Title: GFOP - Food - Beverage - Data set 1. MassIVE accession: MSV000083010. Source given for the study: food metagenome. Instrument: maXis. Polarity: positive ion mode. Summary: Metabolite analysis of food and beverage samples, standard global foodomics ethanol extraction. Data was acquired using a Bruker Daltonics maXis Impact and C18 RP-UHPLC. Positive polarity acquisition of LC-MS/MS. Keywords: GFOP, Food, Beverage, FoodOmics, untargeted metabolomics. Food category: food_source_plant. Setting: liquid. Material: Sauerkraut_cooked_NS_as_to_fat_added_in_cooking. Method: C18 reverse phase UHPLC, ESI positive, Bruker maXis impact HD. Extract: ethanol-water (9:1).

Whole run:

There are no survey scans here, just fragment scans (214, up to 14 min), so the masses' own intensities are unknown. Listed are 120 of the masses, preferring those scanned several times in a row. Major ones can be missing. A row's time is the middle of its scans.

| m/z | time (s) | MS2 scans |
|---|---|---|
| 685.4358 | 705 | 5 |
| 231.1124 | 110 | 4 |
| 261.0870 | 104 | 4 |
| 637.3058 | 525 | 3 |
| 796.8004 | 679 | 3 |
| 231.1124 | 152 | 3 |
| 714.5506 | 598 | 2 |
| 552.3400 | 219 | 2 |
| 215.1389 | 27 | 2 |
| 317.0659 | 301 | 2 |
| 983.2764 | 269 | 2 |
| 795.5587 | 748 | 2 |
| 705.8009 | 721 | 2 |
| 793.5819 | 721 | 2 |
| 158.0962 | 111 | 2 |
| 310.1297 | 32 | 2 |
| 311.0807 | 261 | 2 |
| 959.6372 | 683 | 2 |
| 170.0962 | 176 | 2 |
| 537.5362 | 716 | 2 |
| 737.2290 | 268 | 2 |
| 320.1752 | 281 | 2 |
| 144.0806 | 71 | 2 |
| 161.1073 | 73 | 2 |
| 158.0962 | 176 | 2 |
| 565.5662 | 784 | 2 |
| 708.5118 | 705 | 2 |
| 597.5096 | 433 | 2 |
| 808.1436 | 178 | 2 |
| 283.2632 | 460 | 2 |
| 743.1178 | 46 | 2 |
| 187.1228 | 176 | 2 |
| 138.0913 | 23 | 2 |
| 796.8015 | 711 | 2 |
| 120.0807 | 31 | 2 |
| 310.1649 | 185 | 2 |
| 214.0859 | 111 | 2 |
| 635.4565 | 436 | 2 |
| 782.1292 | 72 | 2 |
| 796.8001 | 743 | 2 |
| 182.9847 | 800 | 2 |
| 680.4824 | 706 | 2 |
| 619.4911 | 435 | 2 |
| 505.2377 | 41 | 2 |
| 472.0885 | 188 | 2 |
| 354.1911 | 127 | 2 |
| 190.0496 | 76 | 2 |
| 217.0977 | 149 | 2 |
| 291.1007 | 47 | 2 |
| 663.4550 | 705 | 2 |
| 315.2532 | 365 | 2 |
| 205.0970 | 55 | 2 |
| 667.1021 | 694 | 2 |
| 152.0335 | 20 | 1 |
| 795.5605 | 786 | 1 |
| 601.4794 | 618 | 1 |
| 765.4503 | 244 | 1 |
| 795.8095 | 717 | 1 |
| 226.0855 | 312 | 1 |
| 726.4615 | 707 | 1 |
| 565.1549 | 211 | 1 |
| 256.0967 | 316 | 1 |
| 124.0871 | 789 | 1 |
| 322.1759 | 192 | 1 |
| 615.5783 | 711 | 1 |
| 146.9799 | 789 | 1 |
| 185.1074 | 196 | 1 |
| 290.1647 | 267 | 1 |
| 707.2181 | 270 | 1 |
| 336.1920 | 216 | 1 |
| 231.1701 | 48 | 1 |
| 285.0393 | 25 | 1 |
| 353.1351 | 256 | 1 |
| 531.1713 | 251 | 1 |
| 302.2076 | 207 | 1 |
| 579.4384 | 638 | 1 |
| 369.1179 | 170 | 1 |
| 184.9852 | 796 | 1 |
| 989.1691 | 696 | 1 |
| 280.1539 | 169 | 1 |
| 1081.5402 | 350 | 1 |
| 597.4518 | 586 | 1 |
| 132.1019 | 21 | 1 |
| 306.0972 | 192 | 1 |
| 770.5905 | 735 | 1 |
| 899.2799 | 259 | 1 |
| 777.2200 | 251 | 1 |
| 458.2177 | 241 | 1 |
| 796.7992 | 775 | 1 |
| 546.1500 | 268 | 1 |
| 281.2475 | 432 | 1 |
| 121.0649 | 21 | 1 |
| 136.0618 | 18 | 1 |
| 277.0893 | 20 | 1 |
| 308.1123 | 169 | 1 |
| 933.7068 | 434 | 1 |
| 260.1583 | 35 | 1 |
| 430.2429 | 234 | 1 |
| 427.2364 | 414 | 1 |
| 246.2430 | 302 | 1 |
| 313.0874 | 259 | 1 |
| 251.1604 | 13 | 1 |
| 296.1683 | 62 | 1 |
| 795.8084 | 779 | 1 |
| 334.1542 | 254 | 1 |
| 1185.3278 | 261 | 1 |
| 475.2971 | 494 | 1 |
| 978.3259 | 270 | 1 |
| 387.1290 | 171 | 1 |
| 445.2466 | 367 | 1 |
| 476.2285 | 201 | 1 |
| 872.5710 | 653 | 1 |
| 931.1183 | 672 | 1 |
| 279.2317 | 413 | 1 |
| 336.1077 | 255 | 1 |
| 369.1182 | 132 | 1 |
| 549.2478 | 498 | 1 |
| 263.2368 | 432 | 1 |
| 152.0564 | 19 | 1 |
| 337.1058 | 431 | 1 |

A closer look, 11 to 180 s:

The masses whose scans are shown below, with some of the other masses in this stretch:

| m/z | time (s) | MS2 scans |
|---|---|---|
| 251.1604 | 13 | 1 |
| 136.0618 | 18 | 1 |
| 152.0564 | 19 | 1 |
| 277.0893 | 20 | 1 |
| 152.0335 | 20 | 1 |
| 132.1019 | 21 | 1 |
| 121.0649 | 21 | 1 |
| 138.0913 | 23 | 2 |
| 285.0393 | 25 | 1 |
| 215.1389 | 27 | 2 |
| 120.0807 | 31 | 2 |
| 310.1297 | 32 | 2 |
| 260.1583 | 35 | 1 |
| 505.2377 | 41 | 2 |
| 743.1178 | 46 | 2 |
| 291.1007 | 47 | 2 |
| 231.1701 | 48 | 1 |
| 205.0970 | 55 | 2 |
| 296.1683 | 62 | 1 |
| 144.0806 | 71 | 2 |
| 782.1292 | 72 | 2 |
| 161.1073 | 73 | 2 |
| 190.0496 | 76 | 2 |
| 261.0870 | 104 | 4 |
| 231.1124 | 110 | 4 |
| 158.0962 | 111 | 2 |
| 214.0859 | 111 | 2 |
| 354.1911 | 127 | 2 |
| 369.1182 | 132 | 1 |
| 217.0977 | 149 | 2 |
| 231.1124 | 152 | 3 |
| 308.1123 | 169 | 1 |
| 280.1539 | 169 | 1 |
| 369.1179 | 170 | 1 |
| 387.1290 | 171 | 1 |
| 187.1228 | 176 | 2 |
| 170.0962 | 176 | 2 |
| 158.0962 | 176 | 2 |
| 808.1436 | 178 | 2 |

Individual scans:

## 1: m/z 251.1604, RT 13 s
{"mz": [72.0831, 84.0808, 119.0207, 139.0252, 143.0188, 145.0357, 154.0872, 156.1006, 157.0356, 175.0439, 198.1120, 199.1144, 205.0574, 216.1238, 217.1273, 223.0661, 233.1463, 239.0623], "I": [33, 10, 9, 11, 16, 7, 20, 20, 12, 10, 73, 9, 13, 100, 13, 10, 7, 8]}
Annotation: Neutral losses: H2O + NH3 to 216.1238. Low-mass fragments fit 84.0808 C5H10N+.

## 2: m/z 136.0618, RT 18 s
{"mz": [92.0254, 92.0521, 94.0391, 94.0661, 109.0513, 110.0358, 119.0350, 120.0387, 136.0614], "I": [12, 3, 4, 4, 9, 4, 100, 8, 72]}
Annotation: Putatively Adenine (C5H5N5, [M+H]+): Nc1ncnc2[nH]cnc12. Belongs to Organoheterocyclic compounds > Imidazopyrimidines.
Fragment ions:
- 136.0614 C5H6N5+ (precursor)
- 119.0350 C5H3N4+ (loss of NH3)
- 109.0513 C4H5N4+ (loss of HCN)
- 94.0391 C4H4N3+ (loss of CH2N2)

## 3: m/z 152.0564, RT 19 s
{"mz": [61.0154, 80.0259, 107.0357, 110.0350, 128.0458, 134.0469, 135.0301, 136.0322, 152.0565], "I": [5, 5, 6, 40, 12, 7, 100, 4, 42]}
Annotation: Ion formula C5H6N5O+; adduct and structure open. Confidence 1.00. Likely class: Imidazopyrimidines.
Fragment ions:
- 152.0565 C5H6N5O+ (precursor)
- 135.0301 C5H3N4O+ (loss of NH3)
- 134.0469 C5H4N5+ (loss of H2O)
- 110.0350 C4H4N3O+ (loss of CH2N2)
- 107.0357 C4H3N4+ (loss of CH3NO)

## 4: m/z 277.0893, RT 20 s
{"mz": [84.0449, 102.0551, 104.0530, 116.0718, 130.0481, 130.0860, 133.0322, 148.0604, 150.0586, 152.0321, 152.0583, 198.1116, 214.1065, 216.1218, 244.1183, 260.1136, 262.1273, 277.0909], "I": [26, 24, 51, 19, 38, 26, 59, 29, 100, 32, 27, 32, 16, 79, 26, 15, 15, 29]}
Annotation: Low-mass fragments fit 148.0604 C5H10NO4+, 130.0860 C6H12NO2+, 102.0551 C4H8NO2+.

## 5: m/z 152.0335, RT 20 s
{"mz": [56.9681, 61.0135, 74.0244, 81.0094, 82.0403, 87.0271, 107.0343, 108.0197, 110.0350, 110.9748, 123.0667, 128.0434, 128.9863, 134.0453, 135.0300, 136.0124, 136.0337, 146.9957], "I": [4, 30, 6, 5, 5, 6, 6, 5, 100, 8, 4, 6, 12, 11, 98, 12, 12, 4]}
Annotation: Tentative composition C7H6NO3+. Possibly formed in the source. Some main peaks are unassigned, so the spectrum may be mixed.

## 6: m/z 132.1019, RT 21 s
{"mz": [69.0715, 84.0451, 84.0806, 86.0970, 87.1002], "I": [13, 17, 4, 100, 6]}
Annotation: Tentatively Leucine, CC(C)CC(N)C(=O)O or a related isomer (C6H13NO2, [M+H]+). Confidence 0.63. Likely class: Carboxylic acids and derivatives.
Fragment ions:
- 86.0970 C5H12N+ (loss of CH2O2)
- 84.0806 C5H10N+ (loss of CH4O2)
- 84.0451 C4H6NO+

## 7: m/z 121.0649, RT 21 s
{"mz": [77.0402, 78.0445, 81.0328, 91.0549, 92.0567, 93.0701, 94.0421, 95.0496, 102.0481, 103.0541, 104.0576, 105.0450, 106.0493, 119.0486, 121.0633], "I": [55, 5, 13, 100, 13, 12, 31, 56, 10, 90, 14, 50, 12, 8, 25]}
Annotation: Ion formula C8H9O+; adduct and structure open. Confidence 1.00.
Fragment ions:
- 103.0541 C8H7+ (loss of H2O)
- 95.0496 C6H7O+ (loss of C2H2)
- 94.0421 C6H6O+•
- 93.0701 C7H9+ (loss of CO)
- 91.0549 C7H7+ (loss of CH2O)
- 81.0328 C5H5O+ (loss of C3H4)

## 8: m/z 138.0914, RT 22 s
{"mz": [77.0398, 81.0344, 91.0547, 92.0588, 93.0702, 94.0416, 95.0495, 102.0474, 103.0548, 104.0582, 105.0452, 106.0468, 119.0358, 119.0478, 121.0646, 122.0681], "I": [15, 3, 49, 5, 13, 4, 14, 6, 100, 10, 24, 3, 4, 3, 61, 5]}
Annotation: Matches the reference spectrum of Tyramine. Formula C8H11NO, ion [M+H]+, structure NCCc1ccc(O)cc1. Alternative with the same formula: m-Tyramine (NCCc1cccc(O)c1).
Fragment ions:
- 121.0646 C8H9O+ (loss of NH3)
- 103.0548 C8H7+ (loss of H2O + NH3)
- 95.0495 C6H7O+ (loss of C2H5N)
- 93.0702 C7H9+ (loss of CH3NO)
- 91.0547 C7H7+ (loss of CH5NO)
- 81.0344 C5H5O+ (loss of C3H7N)

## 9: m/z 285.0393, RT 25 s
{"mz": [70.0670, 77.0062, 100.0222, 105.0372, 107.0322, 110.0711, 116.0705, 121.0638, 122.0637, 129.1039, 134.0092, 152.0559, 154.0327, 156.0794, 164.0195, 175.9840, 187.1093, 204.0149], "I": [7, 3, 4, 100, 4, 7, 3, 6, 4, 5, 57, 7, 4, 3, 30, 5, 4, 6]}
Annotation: Ion C8H17N2O3S3+, likely [M+H]+ of C8H16N2O3S3; structure open. Confidence 0.76.
Fragment ions:
- 204.0149 C7H10NO2S2+
- 175.9840 C5H6NO2S2+
- 164.0195 C5H10NOS2+ (loss of C3H7NO2S)
- 152.0559 C5H14NS2+ (loss of C3H3NO3S)
- 134.0092 C4H8NS2+ (loss of C4H9NO3S)
- 122.0637 C4H12NOS+ (loss of C4H5NO2S2)
- 121.0638 C8H9O+
- 105.0372 C4H9OS+ (loss of C4H8N2O2S2)
Ranked candidates for C8H16N2O3S3 [M+H]+:
- Iberin-cysteine, C[S+]([O-])CCCN=C(S)SCC(N)C(=O)O, p=0.44
- none of these, p=0.56

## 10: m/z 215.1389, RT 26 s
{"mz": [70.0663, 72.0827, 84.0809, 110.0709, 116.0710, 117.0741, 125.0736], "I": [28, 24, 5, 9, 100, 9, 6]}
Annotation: Ion C10H19N2O3+, likely [M+H]+ of C10H18N2O3; structure open. Confidence 0.93. Likely class: Carboxylic acids and derivatives. A better scan would help confirm this.
Fragment ions:
- 116.0710 C5H10NO2+ (loss of C5H9NO)
- 84.0809 C5H10N+ (loss of C5H9NO3)

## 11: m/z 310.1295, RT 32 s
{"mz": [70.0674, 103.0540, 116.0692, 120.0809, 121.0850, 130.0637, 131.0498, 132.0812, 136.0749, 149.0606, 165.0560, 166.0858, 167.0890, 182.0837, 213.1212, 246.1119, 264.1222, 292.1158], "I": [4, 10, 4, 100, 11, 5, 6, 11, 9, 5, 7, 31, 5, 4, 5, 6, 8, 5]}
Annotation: Ion formula C15H20NO6+; adduct and structure open. Confidence 0.99.
Fragment ions:
- 264.1222 C14H18NO4+ (loss of CH2O2)
- 246.1119 C14H16NO3+ (loss of CH2O2 + H2O)
- 166.0858 C9H12NO2+ (loss of C6H8O4)
- 149.0606 C9H9O2+ (loss of C6H11NO4)
- 136.0749 C8H10NO+ (loss of C7H10O5)
- 132.0812 C9H10N+ (loss of C6H10O6)
- 131.0498 C9H7O+ (loss of C6H13NO5)
- 120.0809 C8H10N+ (loss of C7H10O6)
- 103.0540 C8H7+

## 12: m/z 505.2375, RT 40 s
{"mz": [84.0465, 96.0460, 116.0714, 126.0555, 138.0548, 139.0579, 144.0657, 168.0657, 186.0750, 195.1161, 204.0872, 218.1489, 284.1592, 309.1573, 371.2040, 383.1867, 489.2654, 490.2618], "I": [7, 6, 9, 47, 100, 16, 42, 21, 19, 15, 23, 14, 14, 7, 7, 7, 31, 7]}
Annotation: Low-mass fragments fit 168.0657 C8H10NO3+, 144.0657 C6H10NO3+, 138.0548 C7H8NO2+, 126.0555 C6H8NO2+.

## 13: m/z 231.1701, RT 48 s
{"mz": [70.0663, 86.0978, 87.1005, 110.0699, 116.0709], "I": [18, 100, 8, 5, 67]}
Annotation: Ion C11H23N2O3+, likely [M+H]+ of C11H22N2O3; structure open.

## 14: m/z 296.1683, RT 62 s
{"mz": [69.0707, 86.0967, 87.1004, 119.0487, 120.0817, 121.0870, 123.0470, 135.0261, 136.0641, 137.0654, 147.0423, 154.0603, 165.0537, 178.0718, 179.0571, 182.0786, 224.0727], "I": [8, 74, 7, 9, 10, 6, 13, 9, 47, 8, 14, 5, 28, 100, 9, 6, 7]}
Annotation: Tentative composition C15H23N2O4+. Confidence 0.84. Likely class: Carboxylic acids and derivatives. What was isolated is the M+1 isotope of that ion.

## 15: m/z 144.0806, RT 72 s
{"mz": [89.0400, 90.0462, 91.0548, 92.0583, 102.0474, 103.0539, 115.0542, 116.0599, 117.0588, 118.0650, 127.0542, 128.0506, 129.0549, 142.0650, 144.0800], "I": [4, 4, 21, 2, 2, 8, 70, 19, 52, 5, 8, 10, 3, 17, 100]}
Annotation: Ion formula C10H10N+; adduct and structure open. Confidence 1.00. Likely class: Indoles and derivatives.
Fragment ions:
- 144.0800 C10H10N+ (precursor)
- 127.0542 C10H7+ (loss of NH3)
- 115.0542 C9H7+ (loss of CH3N)
- 103.0539 C8H7+ (loss of C2H3N)
- 91.0548 C7H7+ (loss of C3H3N)

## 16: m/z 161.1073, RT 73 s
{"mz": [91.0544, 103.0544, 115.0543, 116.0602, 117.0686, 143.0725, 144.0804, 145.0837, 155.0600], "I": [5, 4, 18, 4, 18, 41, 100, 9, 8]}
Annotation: [M+H]+ of C10H12N2, probably Tryptamine, NCCc1c[nH]c2ccccc12. Confidence 0.83.
Fragment ions:
- 144.0804 C10H10N+ (loss of NH3)
- 143.0725 C10H9N+•
- 115.0543 C9H7+ (loss of CH6N2)
- 103.0544 C8H7+ (loss of C2H6N2)
- 91.0544 C7H7+ (loss of C3H6N2)
Ranked candidates for C10H12N2 [M+H]+:
- Tryptamine, NCCc1c[nH]c2ccccc12, p=0.83
- none of these, p=0.17

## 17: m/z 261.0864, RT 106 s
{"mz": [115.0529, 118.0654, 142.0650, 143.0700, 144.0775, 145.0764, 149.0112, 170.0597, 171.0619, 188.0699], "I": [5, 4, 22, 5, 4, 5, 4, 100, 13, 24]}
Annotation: Tentatively O=C(O)C1Cc2c([nH]c3ccccc23)C(C(=O)O)N1 (C13H12N2O4, [M+H]+). Confidence 0.59.
Fragment ions:
- 188.0699 C11H10NO2+ (loss of C2H3NO2)
- 170.0597 C11H8NO+ (loss of C2H5NO3)
- 145.0764 C9H9N2+ (loss of C4H4O4)
- 142.0650 C10H8N+ (loss of C3H5NO4)
Ranked candidates for C13H12N2O4 [M+H]+:
- O=C(O)C1Cc2c([nH]c3ccccc23)C(C(=O)O)N1, p=0.59
- none of these, p=0.41

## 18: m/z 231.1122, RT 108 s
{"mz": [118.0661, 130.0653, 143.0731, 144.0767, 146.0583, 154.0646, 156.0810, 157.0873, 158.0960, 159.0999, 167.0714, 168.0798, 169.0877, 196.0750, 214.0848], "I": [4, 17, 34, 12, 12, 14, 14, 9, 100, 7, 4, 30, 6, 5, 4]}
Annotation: [M+H]+, C13H14N2O2, c12ccccc1[nH]c1c2CC(C(=O)O)NC1C, Tetrahydroharman-3-carboxylic acid [level 2].
Fragment ions:
- 196.0750 C13H10NO+ (loss of H2O + NH3)
- 168.0798 C12H10N+ (loss of CH5NO2)
- 158.0960 C11H12N+ (loss of C2H3NO2)
- 156.0810 C11H10N+ (loss of C2H5NO2)
- 154.0646 C11H8N+ (loss of C2H7NO2)
- 143.0731 C10H9N+•
- 130.0653 C9H8N+ indolylmethyl (quinolinium)
- 118.0661 C8H8N+ (loss of C5H7NO2)

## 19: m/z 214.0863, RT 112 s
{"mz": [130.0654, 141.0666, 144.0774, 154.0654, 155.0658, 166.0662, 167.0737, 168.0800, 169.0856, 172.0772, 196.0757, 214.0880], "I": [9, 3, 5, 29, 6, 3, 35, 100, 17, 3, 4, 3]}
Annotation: Elutes with scan 18, and the two masses fit one molecule, C13H14N2O2, as [M+H]+ there and [M+H-NH3]+ here. That would make the ion C13H12NO2+.
Fragment ions:
- 214.0880 C13H12NO2+ (precursor)
- 196.0757 C13H10NO+ (loss of H2O)
- 168.0800 C12H10N+ (loss of CH2O2)
- 167.0737 C12H9N+•
- 154.0654 C11H8N+ (loss of C2H4O2)
- 130.0654 C9H8N+ (loss of C4H4O2)
Ranked candidates for C13H11NO2 [M+H]+:
- 5-(1H-indol-3-yl)penta-2,4-dienoic acid, O=C(O)C=CC=Cc1c[nH]c2ccccc12, p=0.05
- 2-(3H-pyrrolo[1,2-a]indol-3-yl)acetic acid, O=C(O)CC1C=Cn2c1cc1ccccc12, p=0.05
- none of these, p=0.90

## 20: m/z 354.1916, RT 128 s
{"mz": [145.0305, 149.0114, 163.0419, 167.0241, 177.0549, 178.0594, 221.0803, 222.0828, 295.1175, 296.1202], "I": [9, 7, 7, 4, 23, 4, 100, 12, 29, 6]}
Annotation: Ion C18H28NO6+, likely [M]+ of C18H28NO6; structure open. Confidence 0.73.
Fragment ions:
- 295.1175 C15H19O6+ (loss of C3H9N)
- 221.0803 C12H13O4+ (loss of C6H15NO2)
- 177.0549 C10H9O3+ (loss of C8H19NO3)

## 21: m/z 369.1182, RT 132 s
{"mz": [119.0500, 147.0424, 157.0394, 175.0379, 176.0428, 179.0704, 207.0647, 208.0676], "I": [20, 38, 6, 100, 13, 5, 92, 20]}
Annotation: Ion formula C17H21O9+; adduct and structure open. A better scan would help confirm this.

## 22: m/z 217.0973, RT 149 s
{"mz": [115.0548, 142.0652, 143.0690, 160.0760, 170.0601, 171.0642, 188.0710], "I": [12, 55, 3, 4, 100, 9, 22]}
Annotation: Ion C12H13N2O2+, likely [M+H]+ of C12H12N2O2; structure open. Confidence 0.93.
Fragment ions:
- 188.0710 C11H10NO2+ (loss of CH3N)
- 170.0601 C11H8NO+ (loss of CH5NO)
- 160.0760 C10H10NO+ (loss of C2H3NO)
- 142.0652 C10H8N+ (loss of C2H5NO2)
- 115.0548 C9H7+ (loss of C3H6N2O2)
Ranked candidates for C12H12N2O2 [M+H]+:
- 2,3,4,5-tetrahydro-1H-pyrido[4,3-b]indole-6-carboxylic acid, O=C(O)c1cccc2c3c([nH]c12)CCNC3, p=0.10
- none of these, p=0.90

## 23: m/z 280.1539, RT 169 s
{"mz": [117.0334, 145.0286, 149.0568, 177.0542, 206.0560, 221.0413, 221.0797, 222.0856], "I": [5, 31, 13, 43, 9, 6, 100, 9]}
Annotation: Ion formula C15H22NO4+; adduct and structure open. A better scan would help confirm this.

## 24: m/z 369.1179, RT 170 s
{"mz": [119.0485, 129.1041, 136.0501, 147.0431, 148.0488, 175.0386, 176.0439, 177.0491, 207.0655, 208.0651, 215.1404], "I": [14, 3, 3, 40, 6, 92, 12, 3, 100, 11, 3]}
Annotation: Ion formula C17H21O9+; adduct and structure open. Confidence 1.00. Likely class: Cinnamic acids and derivatives.
Fragment ions:
- 207.0655 C11H11O4+ (loss of C6H10O5)
- 175.0386 C10H7O3+ (loss of C7H14O6)
- 147.0431 C9H7O2+
- 119.0485 C8H7O+

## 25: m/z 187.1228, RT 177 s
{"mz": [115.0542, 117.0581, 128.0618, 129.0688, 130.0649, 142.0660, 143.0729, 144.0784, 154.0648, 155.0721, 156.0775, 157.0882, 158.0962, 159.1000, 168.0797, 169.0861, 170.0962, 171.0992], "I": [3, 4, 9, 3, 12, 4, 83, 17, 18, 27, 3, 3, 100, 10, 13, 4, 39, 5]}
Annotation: Tentatively Tetrahydroharman, CC1NCCc2c1[nH]c1ccccc21 (C12H14N2, [M+H]+). Confidence 0.63.
Fragment ions:
- 170.0962 C12H12N+ (loss of NH3)
- 158.0962 C11H12N+ (loss of CH3N)
- 155.0721 C11H9N+•
- 143.0729 C10H9N+•
- 142.0660 C10H8N+ (loss of C2H7N)
- 130.0649 C9H8N+ (loss of C3H7N)
Ranked candidates for C12H14N2 [M+H]+:
- Tetrahydroharman, CC1NCCc2c1[nH]c1ccccc21, p=0.63
- 1-methyl-2,3,4,5-tetrahydro-1H-pyrido[4,3-b]indole, CC1NCCc2[nH]c3ccccc3c21, p=0.06
- none of these, p=0.31

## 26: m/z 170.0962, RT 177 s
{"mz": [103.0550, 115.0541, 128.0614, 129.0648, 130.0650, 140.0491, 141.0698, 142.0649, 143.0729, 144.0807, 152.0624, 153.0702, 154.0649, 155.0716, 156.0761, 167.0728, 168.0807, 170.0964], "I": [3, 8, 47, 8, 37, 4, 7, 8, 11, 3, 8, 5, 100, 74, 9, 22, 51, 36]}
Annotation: Comes out with scan 25, and the two masses fit one molecule, C12H14N2, as [M+H]+ there and [M+H-NH3]+ here. That would make the ion C12H12N+.
Fragment ions:
- 170.0964 C12H12N+ (precursor)
- 154.0649 C11H8N+ (loss of CH4)
- 153.0702 C12H9+ (loss of NH3)
- 143.0729 C10H9N+•
- 142.0649 C10H8N+ (loss of C2H4)
- 141.0698 C11H9+ (loss of CH3N)
- 130.0650 C9H8N+ (loss of C3H4)
- 128.0614 C10H8+•
- 115.0541 C9H7+ (loss of C3H5N)

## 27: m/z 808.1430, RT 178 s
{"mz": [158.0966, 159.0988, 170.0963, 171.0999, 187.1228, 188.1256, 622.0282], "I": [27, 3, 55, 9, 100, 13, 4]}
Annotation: Low-mass fragments fit 170.0963 C12H12N+, 158.0966 C11H12N+.

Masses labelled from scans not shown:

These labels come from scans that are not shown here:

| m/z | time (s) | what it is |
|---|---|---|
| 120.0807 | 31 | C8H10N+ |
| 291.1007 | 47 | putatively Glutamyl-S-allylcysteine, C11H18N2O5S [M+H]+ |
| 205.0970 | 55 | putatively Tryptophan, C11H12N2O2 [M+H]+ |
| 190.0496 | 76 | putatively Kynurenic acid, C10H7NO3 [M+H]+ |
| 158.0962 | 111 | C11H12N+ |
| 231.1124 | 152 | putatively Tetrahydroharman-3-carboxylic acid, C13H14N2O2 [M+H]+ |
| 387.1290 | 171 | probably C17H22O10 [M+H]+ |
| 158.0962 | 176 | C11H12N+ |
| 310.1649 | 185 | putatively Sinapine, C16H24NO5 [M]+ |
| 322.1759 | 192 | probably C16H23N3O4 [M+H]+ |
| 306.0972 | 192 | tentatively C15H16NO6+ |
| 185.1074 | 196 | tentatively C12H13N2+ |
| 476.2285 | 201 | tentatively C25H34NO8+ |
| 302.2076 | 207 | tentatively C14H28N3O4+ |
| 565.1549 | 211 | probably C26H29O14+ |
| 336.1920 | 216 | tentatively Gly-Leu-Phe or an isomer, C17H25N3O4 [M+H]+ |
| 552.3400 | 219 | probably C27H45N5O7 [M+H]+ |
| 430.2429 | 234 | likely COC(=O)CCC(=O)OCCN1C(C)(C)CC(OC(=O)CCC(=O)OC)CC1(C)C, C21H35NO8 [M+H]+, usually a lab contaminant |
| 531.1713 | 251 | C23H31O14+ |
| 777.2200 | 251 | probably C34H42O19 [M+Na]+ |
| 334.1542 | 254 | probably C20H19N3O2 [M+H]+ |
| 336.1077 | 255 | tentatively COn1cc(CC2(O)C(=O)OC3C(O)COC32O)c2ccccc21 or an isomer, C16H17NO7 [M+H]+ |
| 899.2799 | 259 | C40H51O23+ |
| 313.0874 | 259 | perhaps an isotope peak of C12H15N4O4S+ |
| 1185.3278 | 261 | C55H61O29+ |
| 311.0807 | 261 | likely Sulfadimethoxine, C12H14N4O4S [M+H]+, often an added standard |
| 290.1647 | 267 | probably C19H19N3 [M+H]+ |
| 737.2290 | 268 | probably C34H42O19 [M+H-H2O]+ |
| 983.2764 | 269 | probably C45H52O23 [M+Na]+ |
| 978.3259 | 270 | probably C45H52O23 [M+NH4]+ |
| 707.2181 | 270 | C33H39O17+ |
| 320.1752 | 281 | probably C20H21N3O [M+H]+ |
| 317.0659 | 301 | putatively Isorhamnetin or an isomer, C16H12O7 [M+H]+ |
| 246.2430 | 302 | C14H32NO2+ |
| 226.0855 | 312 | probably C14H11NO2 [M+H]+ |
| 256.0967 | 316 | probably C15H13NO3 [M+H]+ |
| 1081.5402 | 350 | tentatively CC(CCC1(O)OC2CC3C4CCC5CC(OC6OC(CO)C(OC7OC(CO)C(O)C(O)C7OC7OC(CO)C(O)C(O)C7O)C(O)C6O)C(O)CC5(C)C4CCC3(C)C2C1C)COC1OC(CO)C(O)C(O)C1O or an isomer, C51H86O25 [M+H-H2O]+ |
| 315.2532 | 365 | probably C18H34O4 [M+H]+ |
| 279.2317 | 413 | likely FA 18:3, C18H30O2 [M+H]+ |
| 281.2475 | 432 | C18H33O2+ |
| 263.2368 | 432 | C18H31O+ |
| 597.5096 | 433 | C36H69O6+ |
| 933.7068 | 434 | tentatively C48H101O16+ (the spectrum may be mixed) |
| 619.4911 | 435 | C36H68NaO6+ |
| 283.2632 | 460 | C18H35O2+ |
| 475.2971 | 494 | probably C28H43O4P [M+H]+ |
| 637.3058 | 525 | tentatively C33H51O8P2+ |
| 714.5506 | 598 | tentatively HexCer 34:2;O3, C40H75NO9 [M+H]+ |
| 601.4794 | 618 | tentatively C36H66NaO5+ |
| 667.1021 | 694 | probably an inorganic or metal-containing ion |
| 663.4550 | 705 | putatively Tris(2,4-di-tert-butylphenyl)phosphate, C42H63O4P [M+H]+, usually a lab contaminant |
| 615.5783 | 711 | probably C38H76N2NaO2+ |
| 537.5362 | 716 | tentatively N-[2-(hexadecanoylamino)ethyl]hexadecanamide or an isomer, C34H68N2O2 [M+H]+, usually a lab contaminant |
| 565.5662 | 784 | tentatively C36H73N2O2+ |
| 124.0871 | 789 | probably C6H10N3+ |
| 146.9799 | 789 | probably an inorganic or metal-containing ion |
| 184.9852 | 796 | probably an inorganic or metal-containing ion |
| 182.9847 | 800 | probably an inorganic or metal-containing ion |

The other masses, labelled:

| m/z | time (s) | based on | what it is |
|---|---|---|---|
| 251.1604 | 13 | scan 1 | not assigned |
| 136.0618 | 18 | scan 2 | putatively Adenine, C5H5N5 [M+H]+ |
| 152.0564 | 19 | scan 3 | C5H6N5O+ |
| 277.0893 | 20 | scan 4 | not assigned |
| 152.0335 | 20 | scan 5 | tentatively C7H6NO3+ (the spectrum may be mixed) |
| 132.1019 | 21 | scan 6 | tentatively Leucine or an isomer, C6H13NO2 [M+H]+ |
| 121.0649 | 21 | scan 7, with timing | probably [M+H-NH3]+ of the molecule that gives 138.0913 (putatively Tyramine or an isomer) |
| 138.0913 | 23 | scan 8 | putatively Tyramine or an isomer, C8H11NO [M+H]+ |
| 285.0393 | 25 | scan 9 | probably C8H16N2O3S3 [M+H]+ |
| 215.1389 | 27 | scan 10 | probably C10H18N2O3 [M+H]+ |
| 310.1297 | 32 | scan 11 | C15H20NO6+ |
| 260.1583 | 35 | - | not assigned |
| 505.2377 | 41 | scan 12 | not assigned |
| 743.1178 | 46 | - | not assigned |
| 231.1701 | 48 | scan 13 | probably C11H22N2O3 [M+H]+ |
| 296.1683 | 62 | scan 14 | perhaps an isotope peak of C15H23N2O4+ |
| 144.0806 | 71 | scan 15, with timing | probably [M+H-NH3]+ of the molecule that gives 161.1073 (likely Tryptamine) |
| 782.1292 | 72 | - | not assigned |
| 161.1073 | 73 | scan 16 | likely Tryptamine, C10H12N2 [M+H]+ |
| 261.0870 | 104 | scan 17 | tentatively O=C(O)C1Cc2c([nH]c3ccccc23)C(C(=O)O)N1, C13H12N2O4 [M+H]+ |
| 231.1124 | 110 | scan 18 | putatively Tetrahydroharman-3-carboxylic acid, C13H14N2O2 [M+H]+ |
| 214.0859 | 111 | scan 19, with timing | probably [M+H-NH3]+ of the molecule that gives 231.1124 (putatively Tetrahydroharman-3-carboxylic acid) |
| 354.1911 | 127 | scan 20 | probably C18H28NO6 [M]+ |
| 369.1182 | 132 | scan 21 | probably C17H21O9+ |
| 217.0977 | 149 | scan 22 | probably C12H12N2O2 [M+H]+ |
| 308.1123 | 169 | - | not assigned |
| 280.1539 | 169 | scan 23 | probably C15H22NO4+ |
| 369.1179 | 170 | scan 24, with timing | probably [M+H-H2O]+ of the molecule that gives 387.1290 (C17H22O10) |
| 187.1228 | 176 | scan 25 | tentatively Tetrahydroharman, C12H14N2 [M+H]+ |
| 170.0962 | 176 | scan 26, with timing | probably [M+H-NH3]+ of the molecule that gives 187.1228 (tentatively Tetrahydroharman) |
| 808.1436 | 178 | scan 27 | not assigned |
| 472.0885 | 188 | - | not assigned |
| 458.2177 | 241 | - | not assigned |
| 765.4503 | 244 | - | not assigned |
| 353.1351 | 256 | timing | probably [M+NH4]+ of the molecule that gives 336.1077 (tentatively COn1cc(CC2(O)C(=O)OC3C(O)COC32O)c2ccccc21 or an isomer) |
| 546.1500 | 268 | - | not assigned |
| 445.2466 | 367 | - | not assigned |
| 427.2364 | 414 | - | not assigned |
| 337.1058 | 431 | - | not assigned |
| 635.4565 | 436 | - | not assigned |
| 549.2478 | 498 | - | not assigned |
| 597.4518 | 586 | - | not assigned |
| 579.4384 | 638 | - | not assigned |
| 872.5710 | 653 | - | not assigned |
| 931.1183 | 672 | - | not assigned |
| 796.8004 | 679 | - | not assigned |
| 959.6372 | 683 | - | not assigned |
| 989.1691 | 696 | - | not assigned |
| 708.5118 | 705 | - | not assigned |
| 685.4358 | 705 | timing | probably [M+Na]+ of the molecule that gives 663.4550 (putatively Tris(2,4-di-tert-butylphenyl)phosphate), usually a lab contaminant |
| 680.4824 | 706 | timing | probably [M+NH4]+ of the molecule that gives 663.4550 (putatively Tris(2,4-di-tert-butylphenyl)phosphate), usually a lab contaminant |
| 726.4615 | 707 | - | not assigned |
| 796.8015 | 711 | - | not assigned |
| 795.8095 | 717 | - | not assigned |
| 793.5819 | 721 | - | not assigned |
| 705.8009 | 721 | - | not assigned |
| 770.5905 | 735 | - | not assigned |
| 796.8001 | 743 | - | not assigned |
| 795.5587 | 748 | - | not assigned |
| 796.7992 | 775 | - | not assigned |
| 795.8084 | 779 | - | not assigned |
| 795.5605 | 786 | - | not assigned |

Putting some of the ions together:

- At 23 s, 2 masses probably come from one molecule, putatively Tyramine or an isomer (C8H11NO): 138.0913 [M+H]+ and 121.0649 [M+H-NH3]+.
- At 73 s, 2 masses probably come from one molecule, likely Tryptamine (C10H12N2): 161.1073 [M+H]+ and 144.0806 [M+H-NH3]+.
- At 110 s, 2 masses probably come from one molecule, putatively Tetrahydroharman-3-carboxylic acid (C13H14N2O2): 231.1124 [M+H]+ and 214.0859 [M+H-NH3]+.
- At 171 s, 2 masses probably come from one molecule, C17H22O10: 387.1290 [M+H]+ and 369.1179 [M+H-H2O]+.
- At 176 s, 2 masses probably come from one molecule, tentatively Tetrahydroharman (C12H14N2): 187.1228 [M+H]+ and 170.0962 [M+H-NH3]+.
- At 255 s, 2 masses probably come from one molecule, tentatively COn1cc(CC2(O)C(=O)OC3C(O)COC32O)c2ccccc21 or an isomer (C16H17NO7): 336.1077 [M+H]+ and 353.1351 [M+NH4]+.
- At 705 s, 3 masses probably come from one molecule, putatively Tris(2,4-di-tert-butylphenyl)phosphate (C42H63O4P), usually a lab contaminant: 663.4550 [M+H]+, 685.4358 [M+Na]+ and 680.4824 [M+NH4]+.